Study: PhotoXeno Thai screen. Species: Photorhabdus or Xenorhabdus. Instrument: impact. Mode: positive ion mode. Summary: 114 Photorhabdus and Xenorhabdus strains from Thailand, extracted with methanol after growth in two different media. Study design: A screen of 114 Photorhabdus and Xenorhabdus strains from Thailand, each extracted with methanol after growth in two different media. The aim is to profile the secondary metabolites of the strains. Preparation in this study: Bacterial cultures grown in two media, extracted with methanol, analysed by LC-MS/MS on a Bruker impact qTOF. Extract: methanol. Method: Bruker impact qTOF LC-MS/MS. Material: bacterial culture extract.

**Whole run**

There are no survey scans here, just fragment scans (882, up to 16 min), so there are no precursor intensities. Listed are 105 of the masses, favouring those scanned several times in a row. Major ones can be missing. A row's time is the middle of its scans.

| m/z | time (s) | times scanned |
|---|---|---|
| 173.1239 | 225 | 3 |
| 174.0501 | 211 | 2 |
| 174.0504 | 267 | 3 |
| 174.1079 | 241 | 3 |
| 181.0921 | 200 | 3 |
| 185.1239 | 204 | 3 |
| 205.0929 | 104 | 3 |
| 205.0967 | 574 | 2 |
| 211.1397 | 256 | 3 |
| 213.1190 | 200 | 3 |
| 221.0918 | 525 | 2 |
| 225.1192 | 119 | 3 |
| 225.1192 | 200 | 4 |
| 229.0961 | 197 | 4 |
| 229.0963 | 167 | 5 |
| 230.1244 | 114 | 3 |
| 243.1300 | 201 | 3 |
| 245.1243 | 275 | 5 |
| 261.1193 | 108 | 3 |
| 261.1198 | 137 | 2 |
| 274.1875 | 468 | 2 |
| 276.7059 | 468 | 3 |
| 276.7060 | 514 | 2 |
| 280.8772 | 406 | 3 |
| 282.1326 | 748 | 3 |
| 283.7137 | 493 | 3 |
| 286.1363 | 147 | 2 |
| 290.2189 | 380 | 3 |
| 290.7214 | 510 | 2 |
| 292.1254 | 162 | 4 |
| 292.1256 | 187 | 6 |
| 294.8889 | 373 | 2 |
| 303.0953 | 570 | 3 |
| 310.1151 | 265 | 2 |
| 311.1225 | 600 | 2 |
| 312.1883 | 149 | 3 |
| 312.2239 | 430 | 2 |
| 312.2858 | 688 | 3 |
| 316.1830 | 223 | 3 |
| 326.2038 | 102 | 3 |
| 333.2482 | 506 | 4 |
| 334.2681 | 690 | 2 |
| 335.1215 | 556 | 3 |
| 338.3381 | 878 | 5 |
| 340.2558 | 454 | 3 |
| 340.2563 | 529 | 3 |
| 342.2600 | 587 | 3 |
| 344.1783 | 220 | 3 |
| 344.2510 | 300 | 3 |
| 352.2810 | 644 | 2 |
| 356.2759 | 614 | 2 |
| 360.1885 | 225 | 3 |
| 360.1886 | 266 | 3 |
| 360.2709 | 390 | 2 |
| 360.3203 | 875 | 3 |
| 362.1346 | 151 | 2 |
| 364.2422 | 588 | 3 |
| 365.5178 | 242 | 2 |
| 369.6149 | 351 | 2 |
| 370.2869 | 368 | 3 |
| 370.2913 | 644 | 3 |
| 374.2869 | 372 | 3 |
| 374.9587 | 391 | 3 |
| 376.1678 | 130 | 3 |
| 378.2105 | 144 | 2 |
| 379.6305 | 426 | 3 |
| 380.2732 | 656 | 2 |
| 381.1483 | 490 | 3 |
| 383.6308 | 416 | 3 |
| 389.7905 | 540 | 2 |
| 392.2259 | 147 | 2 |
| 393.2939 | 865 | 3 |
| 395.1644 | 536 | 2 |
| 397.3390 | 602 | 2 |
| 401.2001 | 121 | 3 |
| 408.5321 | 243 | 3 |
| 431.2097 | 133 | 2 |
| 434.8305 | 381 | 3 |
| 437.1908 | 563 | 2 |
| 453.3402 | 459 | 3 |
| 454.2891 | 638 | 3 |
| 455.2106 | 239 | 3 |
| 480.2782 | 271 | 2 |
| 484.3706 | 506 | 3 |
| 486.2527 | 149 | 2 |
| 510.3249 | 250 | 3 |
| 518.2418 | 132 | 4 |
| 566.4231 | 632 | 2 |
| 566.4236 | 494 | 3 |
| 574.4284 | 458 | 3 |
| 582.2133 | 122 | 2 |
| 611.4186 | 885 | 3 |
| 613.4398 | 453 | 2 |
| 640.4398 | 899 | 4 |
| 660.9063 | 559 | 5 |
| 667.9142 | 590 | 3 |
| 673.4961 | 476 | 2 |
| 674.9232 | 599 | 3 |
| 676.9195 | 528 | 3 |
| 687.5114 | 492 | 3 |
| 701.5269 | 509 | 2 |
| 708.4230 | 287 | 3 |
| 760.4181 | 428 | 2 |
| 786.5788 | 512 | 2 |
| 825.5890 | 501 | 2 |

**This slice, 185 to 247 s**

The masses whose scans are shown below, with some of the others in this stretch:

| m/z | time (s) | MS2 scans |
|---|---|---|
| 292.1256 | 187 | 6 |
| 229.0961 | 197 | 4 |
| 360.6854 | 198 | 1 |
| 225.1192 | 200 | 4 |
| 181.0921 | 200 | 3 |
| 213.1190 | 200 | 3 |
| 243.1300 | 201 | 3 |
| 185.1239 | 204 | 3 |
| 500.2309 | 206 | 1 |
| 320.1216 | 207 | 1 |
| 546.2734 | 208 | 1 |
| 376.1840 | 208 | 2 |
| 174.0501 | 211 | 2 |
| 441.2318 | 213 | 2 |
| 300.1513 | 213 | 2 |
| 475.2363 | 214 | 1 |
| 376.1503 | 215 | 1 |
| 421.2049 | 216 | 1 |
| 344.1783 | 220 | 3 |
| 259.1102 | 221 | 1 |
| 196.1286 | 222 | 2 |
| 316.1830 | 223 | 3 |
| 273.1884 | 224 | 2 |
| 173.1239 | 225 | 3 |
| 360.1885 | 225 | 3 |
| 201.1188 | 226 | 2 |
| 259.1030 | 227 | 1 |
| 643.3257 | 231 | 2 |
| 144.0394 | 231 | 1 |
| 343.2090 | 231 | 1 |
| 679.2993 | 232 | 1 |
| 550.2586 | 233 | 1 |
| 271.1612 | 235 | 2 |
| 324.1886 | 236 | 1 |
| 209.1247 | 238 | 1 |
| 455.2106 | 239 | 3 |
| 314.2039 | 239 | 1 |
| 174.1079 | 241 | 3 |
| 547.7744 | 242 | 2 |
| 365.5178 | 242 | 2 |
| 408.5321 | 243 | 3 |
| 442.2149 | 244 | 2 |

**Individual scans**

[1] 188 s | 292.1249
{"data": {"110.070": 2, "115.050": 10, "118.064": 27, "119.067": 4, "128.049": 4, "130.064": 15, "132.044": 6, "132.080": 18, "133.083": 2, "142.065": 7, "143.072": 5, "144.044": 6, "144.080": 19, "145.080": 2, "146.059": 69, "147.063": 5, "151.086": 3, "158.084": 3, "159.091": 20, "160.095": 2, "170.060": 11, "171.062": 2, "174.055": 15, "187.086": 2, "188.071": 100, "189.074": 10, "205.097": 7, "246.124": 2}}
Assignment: Tentatively NC(CO)C(=O)NC(Cc1c[nH]c2ccccc12)C(=O)O or a related isomer (C14H17N3O4, [M+H]+).
Fragment ions: m/z 115.050 C4H7N2O2+ loss of C10H11NO2; m/z 118.064 C8H8N+ loss of C6H10N2O4; m/z 130.064 C9H8N+ loss of C5H10N2O4; m/z 132.044 C8H6NO+ loss of C6H12N2O3; m/z 132.080 C9H10N+ loss of C5H8N2O4; m/z 142.065 C10H8N+ loss of C4H10N2O4; m/z 144.044 C9H6NO+ loss of C5H12N2O3; m/z 144.080 C10H10N+ loss of C4H8N2O4; m/z 146.059 C9H8NO+ loss of C5H10N2O3; m/z 159.091 C10H11N2+ loss of C4H7NO4; m/z 170.060 C11H8NO+ loss of C3H10N2O3; m/z 174.055 C10H8NO2+ loss of C4H10N2O2; m/z 188.071 C11H10NO2+ loss of C3H8N2O2; m/z 205.097 C11H13N2O2+ loss of C3H5NO2

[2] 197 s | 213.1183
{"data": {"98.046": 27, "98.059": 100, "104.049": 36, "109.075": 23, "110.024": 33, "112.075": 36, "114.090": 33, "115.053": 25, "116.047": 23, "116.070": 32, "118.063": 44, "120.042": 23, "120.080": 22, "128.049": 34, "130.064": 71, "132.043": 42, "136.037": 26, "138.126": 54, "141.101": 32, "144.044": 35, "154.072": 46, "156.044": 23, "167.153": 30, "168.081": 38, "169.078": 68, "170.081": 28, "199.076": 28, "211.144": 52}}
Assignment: Low-mass fragments fit 116.070 C5H10NO2+.

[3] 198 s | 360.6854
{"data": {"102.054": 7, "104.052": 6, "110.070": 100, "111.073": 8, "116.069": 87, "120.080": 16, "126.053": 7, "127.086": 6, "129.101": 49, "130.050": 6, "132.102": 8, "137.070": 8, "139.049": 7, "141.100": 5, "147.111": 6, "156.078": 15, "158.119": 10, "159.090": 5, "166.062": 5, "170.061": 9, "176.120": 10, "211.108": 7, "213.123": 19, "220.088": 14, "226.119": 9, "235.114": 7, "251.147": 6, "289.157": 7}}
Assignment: Low-mass fragments fit 116.069 C5H10NO2+, 102.054 C4H8NO2+.

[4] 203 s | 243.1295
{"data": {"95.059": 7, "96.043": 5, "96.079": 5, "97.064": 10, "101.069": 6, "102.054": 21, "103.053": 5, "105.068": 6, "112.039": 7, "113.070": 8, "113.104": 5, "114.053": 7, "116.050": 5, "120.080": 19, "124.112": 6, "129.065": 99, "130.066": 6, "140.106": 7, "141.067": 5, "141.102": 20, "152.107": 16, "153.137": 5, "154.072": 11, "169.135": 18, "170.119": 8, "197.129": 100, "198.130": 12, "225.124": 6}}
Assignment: Ion C11H19N2O4+, likely [M+H]+ of C11H18N2O4; structure open. A better scan would help confirm this.
Fragment ions: m/z 95.059 C5H7N2+ loss of C6H12O4; m/z 96.043 C5H6NO+ loss of C6H13NO3; m/z 96.079 C6H10N+ loss of C5H9NO4; m/z 97.064 C6H9O+ loss of C5H10N2O3; m/z 101.069 C4H9N2O+ loss of C7H10O3; m/z 102.054 C4H8NO2+ loss of C7H11NO2; m/z 103.053 C8H7+; m/z 105.068 C8H9+ loss of C3H10N2O4; m/z 112.039 C5H6NO2+ loss of C6H13NO2; m/z 113.070 C5H9N2O+ loss of C6H10O3; m/z 114.053 C5H8NO2+ loss of C6H11NO2; m/z 116.050 C8H6N+; m/z 120.080 C8H10N+ loss of C3H9NO4; m/z 124.112 C8H14N+ loss of C3H5NO4; m/z 129.065 C5H9N2O2+ loss of C6H10O2; m/z 140.106 C8H14NO+ loss of C3H5NO3; m/z 141.102 C7H13N2O+ loss of C4H6O3; m/z 152.107 C9H14NO+ loss of C2H5NO3; m/z 153.137 C9H17N2+ loss of C2H2O4; m/z 197.129 C10H17N2O2+ loss of CH2O2; m/z 225.124 C11H17N2O3+ loss of H2O

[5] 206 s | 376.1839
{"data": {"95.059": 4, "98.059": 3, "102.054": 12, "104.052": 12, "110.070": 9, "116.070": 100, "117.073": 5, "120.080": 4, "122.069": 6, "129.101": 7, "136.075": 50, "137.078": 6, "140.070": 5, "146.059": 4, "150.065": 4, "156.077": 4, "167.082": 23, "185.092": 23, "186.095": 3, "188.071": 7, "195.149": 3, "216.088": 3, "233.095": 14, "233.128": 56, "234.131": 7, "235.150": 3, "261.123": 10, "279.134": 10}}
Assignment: Tentatively Pro-Tyr-Pro, O=C(NC(Cc1ccc(O)cc1)C(=O)N1CCCC1C(=O)O)C1CCCN1 or a related isomer (C19H25N3O5, [M+H]+).
Fragment ions: m/z 95.059 C5H7N2+; m/z 102.054 C4H8NO2+; m/z 110.070 C5H8N3+; m/z 116.070 C5H10NO2+; m/z 122.069 C6H8N3+; m/z 136.075 C8H10NO+; m/z 140.070 C7H10NO2+; m/z 167.082 C8H11N2O2+; m/z 185.092 C8H13N2O3+ loss of C11H13NO2; m/z 188.071 C11H10NO2+ loss of C8H16N2O3; m/z 233.095 C17H13O+; m/z 261.123 C14H17N2O3+ loss of C5H9NO2; m/z 279.134 C14H19N2O4+ loss of C5H7NO

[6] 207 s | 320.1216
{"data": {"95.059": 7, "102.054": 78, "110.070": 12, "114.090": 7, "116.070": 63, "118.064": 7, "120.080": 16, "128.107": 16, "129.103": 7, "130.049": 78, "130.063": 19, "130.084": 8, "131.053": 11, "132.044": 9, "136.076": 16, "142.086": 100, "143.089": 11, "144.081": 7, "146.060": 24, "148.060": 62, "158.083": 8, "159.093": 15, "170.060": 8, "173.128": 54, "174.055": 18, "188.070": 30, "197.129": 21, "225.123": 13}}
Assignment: Ion formula probably C15H18N3O5+.
Fragment ions: m/z 95.059 C5H7N2+; m/z 102.054 C4H8NO2+; m/z 110.070 C5H8N3+; m/z 114.090 C6H12NO+; m/z 116.070 C5H10NO2+; m/z 118.064 C8H8N+; m/z 120.080 C8H10N+; m/z 128.107 C7H14NO+ loss of C8H4N2O4; m/z 130.049 C5H8NO3+ loss of C10H10N2O2; m/z 130.063 C9H8N+ loss of C6H10N2O5; m/z 130.084 C6H12NO2+ loss of C9H6N2O3; m/z 132.044 C8H6NO+ loss of C7H12N2O4; m/z 136.076 C8H10NO+ loss of C7H8N2O4; m/z 142.086 C7H12NO2+ loss of C8H6N2O3; m/z 144.081 C10H10N+ loss of C5H8N2O5; m/z 146.060 C9H8NO+ loss of C6H10N2O4; m/z 148.060 C5H10NO4+ loss of C10H8N2O; m/z 170.060 C11H8NO+ loss of C4H10N2O4; m/z 174.055 C10H8NO2+ loss of C5H10N2O3; m/z 188.070 C11H10NO2+ loss of C4H8N2O3

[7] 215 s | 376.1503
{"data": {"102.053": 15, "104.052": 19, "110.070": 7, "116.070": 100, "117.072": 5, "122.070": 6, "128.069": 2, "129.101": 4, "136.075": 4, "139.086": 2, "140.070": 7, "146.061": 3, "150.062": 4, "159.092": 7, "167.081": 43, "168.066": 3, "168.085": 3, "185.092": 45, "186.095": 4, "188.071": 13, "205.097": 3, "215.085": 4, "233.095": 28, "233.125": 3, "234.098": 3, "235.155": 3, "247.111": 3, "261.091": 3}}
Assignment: Ion C15H26N3O6S+, likely [M+H]+ of C15H25N3O6S; structure open. Likely class: Carboxylic acids and derivatives.
Fragment ions: m/z 102.053 C4H8NO2+; m/z 104.052 C4H10NS+; m/z 110.070 C5H8N3+; m/z 116.070 C5H10NO2+; m/z 122.070 C6H8N3+; m/z 136.075 C8H10NO+; m/z 140.070 C7H10NO2+; m/z 159.092 C10H11N2+; m/z 167.081 C8H11N2O2+; m/z 185.092 C8H13N2O3+ loss of C7H13NO3S
Possible structures for C15H25N3O6S [M+H]+ (probability): Glu-Met-Pro, CSCCC(NC(=O)C(N)CCC(=O)O)C(=O)N1CCCC1C(=O)O 43%; none of these 57%

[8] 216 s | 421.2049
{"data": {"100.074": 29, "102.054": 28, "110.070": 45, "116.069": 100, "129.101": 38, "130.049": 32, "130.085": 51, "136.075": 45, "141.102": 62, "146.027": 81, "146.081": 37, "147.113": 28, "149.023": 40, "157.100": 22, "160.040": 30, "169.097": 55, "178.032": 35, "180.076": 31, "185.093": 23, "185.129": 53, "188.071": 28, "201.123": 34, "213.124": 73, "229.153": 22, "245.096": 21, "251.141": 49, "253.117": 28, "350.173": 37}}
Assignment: Low-mass fragments fit 116.069 C5H10NO2+, 102.054 C4H8NO2+.

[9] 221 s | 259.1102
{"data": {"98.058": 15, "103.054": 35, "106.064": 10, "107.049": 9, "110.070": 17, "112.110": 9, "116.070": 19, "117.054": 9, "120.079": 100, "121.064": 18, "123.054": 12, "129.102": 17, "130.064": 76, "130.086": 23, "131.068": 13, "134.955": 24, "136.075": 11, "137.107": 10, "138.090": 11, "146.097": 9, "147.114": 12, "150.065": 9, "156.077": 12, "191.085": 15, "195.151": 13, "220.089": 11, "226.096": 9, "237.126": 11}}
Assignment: Low-mass fragments fit 137.107 C8H13N2+, 116.070 C5H10NO2+, 112.110 C7H14N+. Tentative formulas, best first: C11H19N2O3S+, score 0.38.

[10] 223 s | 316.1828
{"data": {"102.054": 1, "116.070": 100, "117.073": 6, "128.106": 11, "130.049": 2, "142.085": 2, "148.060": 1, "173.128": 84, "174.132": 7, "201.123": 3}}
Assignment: Ion C14H26N3O5+, likely [M+H]+ of C14H25N3O5; structure open.
Fragment ions: m/z 116.070 C5H10NO2+; m/z 128.106 C7H14NO+ loss of C7H12N2O4; m/z 173.128 C8H17N2O2+ loss of C6H9NO3
Possible structures for C14H25N3O5 [M+H]+ (probability): Thr-Val-Pro, CC(C)C(NC(=O)C(N)C(C)O)C(=O)N1CCCC1C(=O)O 13%; Ser-Ile-Pro, CCC(C)C(NC(=O)C(N)CO)C(=O)N1CCCC1C(=O)O 8%; Ser-Leu-Pro, CC(C)CC(NC(=O)C(N)CO)C(=O)N1CCCC1C(=O)O 4%; none of these 75%

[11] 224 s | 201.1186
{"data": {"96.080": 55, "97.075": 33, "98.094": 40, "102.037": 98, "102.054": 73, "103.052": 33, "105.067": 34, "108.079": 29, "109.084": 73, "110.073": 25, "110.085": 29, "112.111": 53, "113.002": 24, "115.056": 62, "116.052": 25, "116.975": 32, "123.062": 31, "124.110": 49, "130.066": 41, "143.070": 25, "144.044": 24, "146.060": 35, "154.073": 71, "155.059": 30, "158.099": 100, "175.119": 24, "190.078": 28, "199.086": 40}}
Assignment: Unknown.

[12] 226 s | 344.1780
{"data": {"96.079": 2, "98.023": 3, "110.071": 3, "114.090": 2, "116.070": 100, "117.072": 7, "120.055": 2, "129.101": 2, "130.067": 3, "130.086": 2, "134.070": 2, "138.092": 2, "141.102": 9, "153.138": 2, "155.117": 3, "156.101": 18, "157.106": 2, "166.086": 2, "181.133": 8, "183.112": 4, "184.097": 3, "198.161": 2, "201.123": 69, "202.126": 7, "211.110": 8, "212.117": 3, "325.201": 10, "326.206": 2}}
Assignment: Ion C15H26N3O6+, likely [M+H]+ of C15H25N3O6; structure open. Likely class: Carboxylic acids and derivatives.
Fragment ions: m/z 116.070 C5H10NO2+; m/z 141.102 C7H13N2O+; m/z 156.101 C8H14NO2+ loss of C7H12N2O4; m/z 181.133 C10H17N2O+ loss of C5H9NO5; m/z 201.123 C9H17N2O3+ loss of C6H9NO3
Possible structures for C15H25N3O6 [M+H]+ (probability): Asp-Ile-Pro, CCC(C)C(NC(=O)C(N)CC(=O)O)C(=O)N1CCCC1C(=O)O 28%; Asp-Leu-Pro, CC(C)CC(NC(=O)C(N)CC(=O)O)C(=O)N1CCCC1C(=O)O 5%; none of these 67%

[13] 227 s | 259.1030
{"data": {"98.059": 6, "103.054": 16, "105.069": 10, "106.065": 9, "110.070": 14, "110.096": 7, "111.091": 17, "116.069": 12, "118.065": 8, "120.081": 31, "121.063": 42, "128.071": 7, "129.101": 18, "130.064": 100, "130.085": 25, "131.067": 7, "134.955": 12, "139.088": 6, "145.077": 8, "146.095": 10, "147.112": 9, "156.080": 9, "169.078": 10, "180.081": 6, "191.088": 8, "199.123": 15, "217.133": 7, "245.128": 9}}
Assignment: Ion formula probably C14H15N2O3+. A better scan would help confirm this.
Fragment ions: m/z 98.059 C5H8NO+ loss of C9H7NO2; m/z 103.054 C8H7+ loss of C6H8N2O3; m/z 105.069 C8H9+ loss of C6H6N2O3; m/z 106.065 C7H8N+ loss of C7H7NO3; m/z 111.091 C6H11N2+ loss of C8H4O3; m/z 116.069 C5H10NO2+ loss of C9H5NO; m/z 118.065 C8H8N+ loss of C6H7NO3; m/z 120.081 C8H10N+ loss of C6H5NO3; m/z 121.063 C8H9O+ loss of C6H6N2O2; m/z 128.071 C6H10NO2+ loss of C8H5NO; m/z 130.064 C9H8N+ loss of C5H7NO3; m/z 139.088 C7H11N2O+ loss of C7H4O2; m/z 145.077 C9H9N2+ loss of C5H6O3; m/z 146.095 C10H12N+ loss of C4H3NO3; m/z 156.080 C11H10N+ loss of C3H5NO3; m/z 180.081 C13H10N+ loss of CH5NO3

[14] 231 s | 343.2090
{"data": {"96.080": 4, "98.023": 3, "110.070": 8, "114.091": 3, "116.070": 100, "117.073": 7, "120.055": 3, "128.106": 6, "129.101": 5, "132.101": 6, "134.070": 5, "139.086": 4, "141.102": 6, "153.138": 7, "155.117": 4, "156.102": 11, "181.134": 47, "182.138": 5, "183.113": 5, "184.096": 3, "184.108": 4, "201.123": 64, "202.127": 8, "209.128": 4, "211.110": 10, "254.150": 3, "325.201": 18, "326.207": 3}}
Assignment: Precursor loses H2O to 325.201. Low-mass fragments fit 116.070 C5H10NO2+. Tentative formulas, best first: C19H27N4O2+, score 0.11.

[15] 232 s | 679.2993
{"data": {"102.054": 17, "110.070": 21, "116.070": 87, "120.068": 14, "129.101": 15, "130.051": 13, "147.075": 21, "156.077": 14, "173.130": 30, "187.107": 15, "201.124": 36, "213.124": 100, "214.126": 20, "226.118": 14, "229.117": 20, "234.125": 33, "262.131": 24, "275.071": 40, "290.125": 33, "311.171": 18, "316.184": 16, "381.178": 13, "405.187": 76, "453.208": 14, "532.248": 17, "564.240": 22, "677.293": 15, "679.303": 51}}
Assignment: Ion formula probably C29H43N8O11+.
Fragment ions: m/z 102.054 C4H8NO2+; m/z 110.070 C5H8N3+; m/z 116.070 C5H10NO2+; m/z 147.075 C5H11N2O3+; m/z 156.077 C6H10N3O2+; m/z 173.130 C13H17+; m/z 187.107 C8H15N2O3+; m/z 226.118 C10H16N3O3+; m/z 679.303 precursor

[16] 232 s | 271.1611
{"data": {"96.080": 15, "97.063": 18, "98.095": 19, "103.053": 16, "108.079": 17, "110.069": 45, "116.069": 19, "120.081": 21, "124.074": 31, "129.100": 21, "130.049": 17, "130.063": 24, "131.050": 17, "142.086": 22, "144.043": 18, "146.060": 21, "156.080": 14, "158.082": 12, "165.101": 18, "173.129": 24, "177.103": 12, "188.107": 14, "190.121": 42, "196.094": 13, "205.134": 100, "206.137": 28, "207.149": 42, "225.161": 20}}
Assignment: Low-mass fragments fit 116.069 C5H10NO2+, 98.095 C6H12N+.

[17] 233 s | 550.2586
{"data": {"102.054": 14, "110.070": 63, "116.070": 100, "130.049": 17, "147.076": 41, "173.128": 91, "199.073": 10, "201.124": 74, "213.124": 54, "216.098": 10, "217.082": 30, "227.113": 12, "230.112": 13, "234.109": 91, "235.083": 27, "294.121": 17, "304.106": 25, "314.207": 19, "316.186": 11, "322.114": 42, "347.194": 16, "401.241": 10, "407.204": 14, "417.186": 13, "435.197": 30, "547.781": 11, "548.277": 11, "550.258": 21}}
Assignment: Ion C24H36N7O8+, likely [M+H]+ of C24H35N7O8; structure open.
Fragment ions: m/z 102.054 C4H8NO2+; m/z 110.070 C5H8N3+; m/z 116.070 C5H10NO2+; m/z 130.049 C5H8NO3+; m/z 147.076 C5H11N2O3+; m/z 173.128 C8H17N2O2+; m/z 201.124 C9H17N2O3+; m/z 304.106 C13H14N5O4+; m/z 322.114 C13H16N5O5+; m/z 550.258 precursor

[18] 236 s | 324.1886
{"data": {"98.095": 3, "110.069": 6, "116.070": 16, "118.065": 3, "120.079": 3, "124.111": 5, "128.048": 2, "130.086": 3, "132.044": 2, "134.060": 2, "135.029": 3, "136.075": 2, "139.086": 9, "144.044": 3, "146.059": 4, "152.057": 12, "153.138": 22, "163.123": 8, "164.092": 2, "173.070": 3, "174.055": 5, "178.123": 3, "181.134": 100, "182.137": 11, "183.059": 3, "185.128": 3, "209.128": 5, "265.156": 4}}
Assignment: Ion C16H26N3O4+, likely [M+H]+ of C16H25N3O4; structure open. A better scan would help confirm this.
Fragment ions: m/z 116.070 C5H10NO2+; m/z 124.111 C8H14N+; m/z 139.086 C7H11N2O+ loss of C9H15NO3; m/z 153.138 C9H17N2+ loss of C7H9NO4; m/z 163.123 C10H15N2+ loss of C6H11NO4; m/z 174.055 C10H8NO2+; m/z 181.134 C10H17N2O+ loss of C6H9NO3; m/z 209.128 C11H17N2O2+ loss of C5H9NO2

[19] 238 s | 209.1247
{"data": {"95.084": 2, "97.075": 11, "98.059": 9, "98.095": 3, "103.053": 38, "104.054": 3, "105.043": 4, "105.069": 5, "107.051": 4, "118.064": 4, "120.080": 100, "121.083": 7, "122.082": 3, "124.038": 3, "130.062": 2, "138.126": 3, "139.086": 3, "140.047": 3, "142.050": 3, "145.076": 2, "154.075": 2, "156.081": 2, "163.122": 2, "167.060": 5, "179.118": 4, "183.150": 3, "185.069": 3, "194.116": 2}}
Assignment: Ion formula probably C11H17N2O2+.
Fragment ions: m/z 97.075 C5H9N2+ loss of C6H8O2; m/z 98.059 C5H8NO+ loss of C6H9NO; m/z 103.053 C8H7+ loss of C3H10N2O2; m/z 105.069 C8H9+ loss of C3H8N2O2; m/z 120.080 C8H10N+ loss of C3H7NO2

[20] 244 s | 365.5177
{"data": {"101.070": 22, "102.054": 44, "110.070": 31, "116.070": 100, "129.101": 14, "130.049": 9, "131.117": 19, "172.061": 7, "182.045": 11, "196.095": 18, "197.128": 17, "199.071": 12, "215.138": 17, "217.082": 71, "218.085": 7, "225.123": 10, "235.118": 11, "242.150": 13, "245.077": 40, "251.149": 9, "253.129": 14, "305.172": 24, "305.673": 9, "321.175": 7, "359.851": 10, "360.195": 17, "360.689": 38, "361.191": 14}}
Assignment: Low-mass fragments fit 116.070 C5H10NO2+, 102.054 C4H8NO2+, 101.070 C4H9N2O+.

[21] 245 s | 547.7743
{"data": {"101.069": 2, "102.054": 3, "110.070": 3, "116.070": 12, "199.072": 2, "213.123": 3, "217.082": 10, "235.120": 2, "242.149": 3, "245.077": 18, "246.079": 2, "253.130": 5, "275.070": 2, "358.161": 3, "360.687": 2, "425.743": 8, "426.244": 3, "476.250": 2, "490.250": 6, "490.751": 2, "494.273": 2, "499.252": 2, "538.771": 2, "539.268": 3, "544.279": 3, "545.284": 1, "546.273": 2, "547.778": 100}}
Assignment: Low-mass fragments fit 116.070 C5H10NO2+, 102.054 C4H8NO2+, 101.069 C4H9N2O+.

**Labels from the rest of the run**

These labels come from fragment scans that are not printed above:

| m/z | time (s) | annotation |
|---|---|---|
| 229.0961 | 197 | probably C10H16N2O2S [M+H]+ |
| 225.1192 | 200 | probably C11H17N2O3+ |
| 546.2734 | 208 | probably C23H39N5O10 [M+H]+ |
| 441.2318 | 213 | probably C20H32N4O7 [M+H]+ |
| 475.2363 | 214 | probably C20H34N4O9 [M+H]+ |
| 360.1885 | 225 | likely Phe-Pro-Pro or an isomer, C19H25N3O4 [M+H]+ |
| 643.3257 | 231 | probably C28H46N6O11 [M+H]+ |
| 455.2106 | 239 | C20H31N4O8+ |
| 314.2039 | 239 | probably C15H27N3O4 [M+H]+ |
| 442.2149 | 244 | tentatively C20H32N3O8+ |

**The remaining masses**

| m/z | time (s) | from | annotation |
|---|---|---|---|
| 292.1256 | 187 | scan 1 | tentatively NC(CO)C(=O)NC(Cc1c[nH]c2ccccc12)C(=O)O or an isomer, C14H17N3O4 [M+H]+ |
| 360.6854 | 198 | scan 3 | unlabelled |
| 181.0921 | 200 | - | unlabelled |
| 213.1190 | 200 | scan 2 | unlabelled |
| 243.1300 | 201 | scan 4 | probably C11H18N2O4 [M+H]+ |
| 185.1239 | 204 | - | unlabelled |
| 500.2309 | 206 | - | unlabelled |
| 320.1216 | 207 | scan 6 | tentatively C15H18N3O5+ |
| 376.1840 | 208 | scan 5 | tentatively Pro-Tyr-Pro or an isomer, C19H25N3O5 [M+H]+ |
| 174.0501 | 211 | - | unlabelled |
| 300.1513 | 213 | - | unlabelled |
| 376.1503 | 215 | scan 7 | probably C15H25N3O6S [M+H]+ |
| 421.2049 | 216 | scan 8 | unlabelled |
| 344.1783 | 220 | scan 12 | probably C15H25N3O6 [M+H]+ |
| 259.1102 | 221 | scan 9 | unlabelled |
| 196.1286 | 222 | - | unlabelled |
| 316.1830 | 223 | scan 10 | probably C14H25N3O5 [M+H]+ |
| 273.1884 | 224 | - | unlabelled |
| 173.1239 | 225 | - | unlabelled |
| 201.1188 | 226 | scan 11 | unlabelled |
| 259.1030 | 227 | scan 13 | tentatively C14H15N2O3+ |
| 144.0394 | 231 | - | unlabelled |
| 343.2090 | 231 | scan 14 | unlabelled |
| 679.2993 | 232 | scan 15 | tentatively C29H43N8O11+ |
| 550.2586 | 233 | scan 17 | probably C24H35N7O8 [M+H]+ |
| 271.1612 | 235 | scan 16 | unlabelled |
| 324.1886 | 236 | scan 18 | probably C16H25N3O4 [M+H]+ |
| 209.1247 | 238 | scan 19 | tentatively C11H17N2O2+ |
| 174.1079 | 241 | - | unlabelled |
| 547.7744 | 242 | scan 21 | unlabelled |
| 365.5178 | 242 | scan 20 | unlabelled |
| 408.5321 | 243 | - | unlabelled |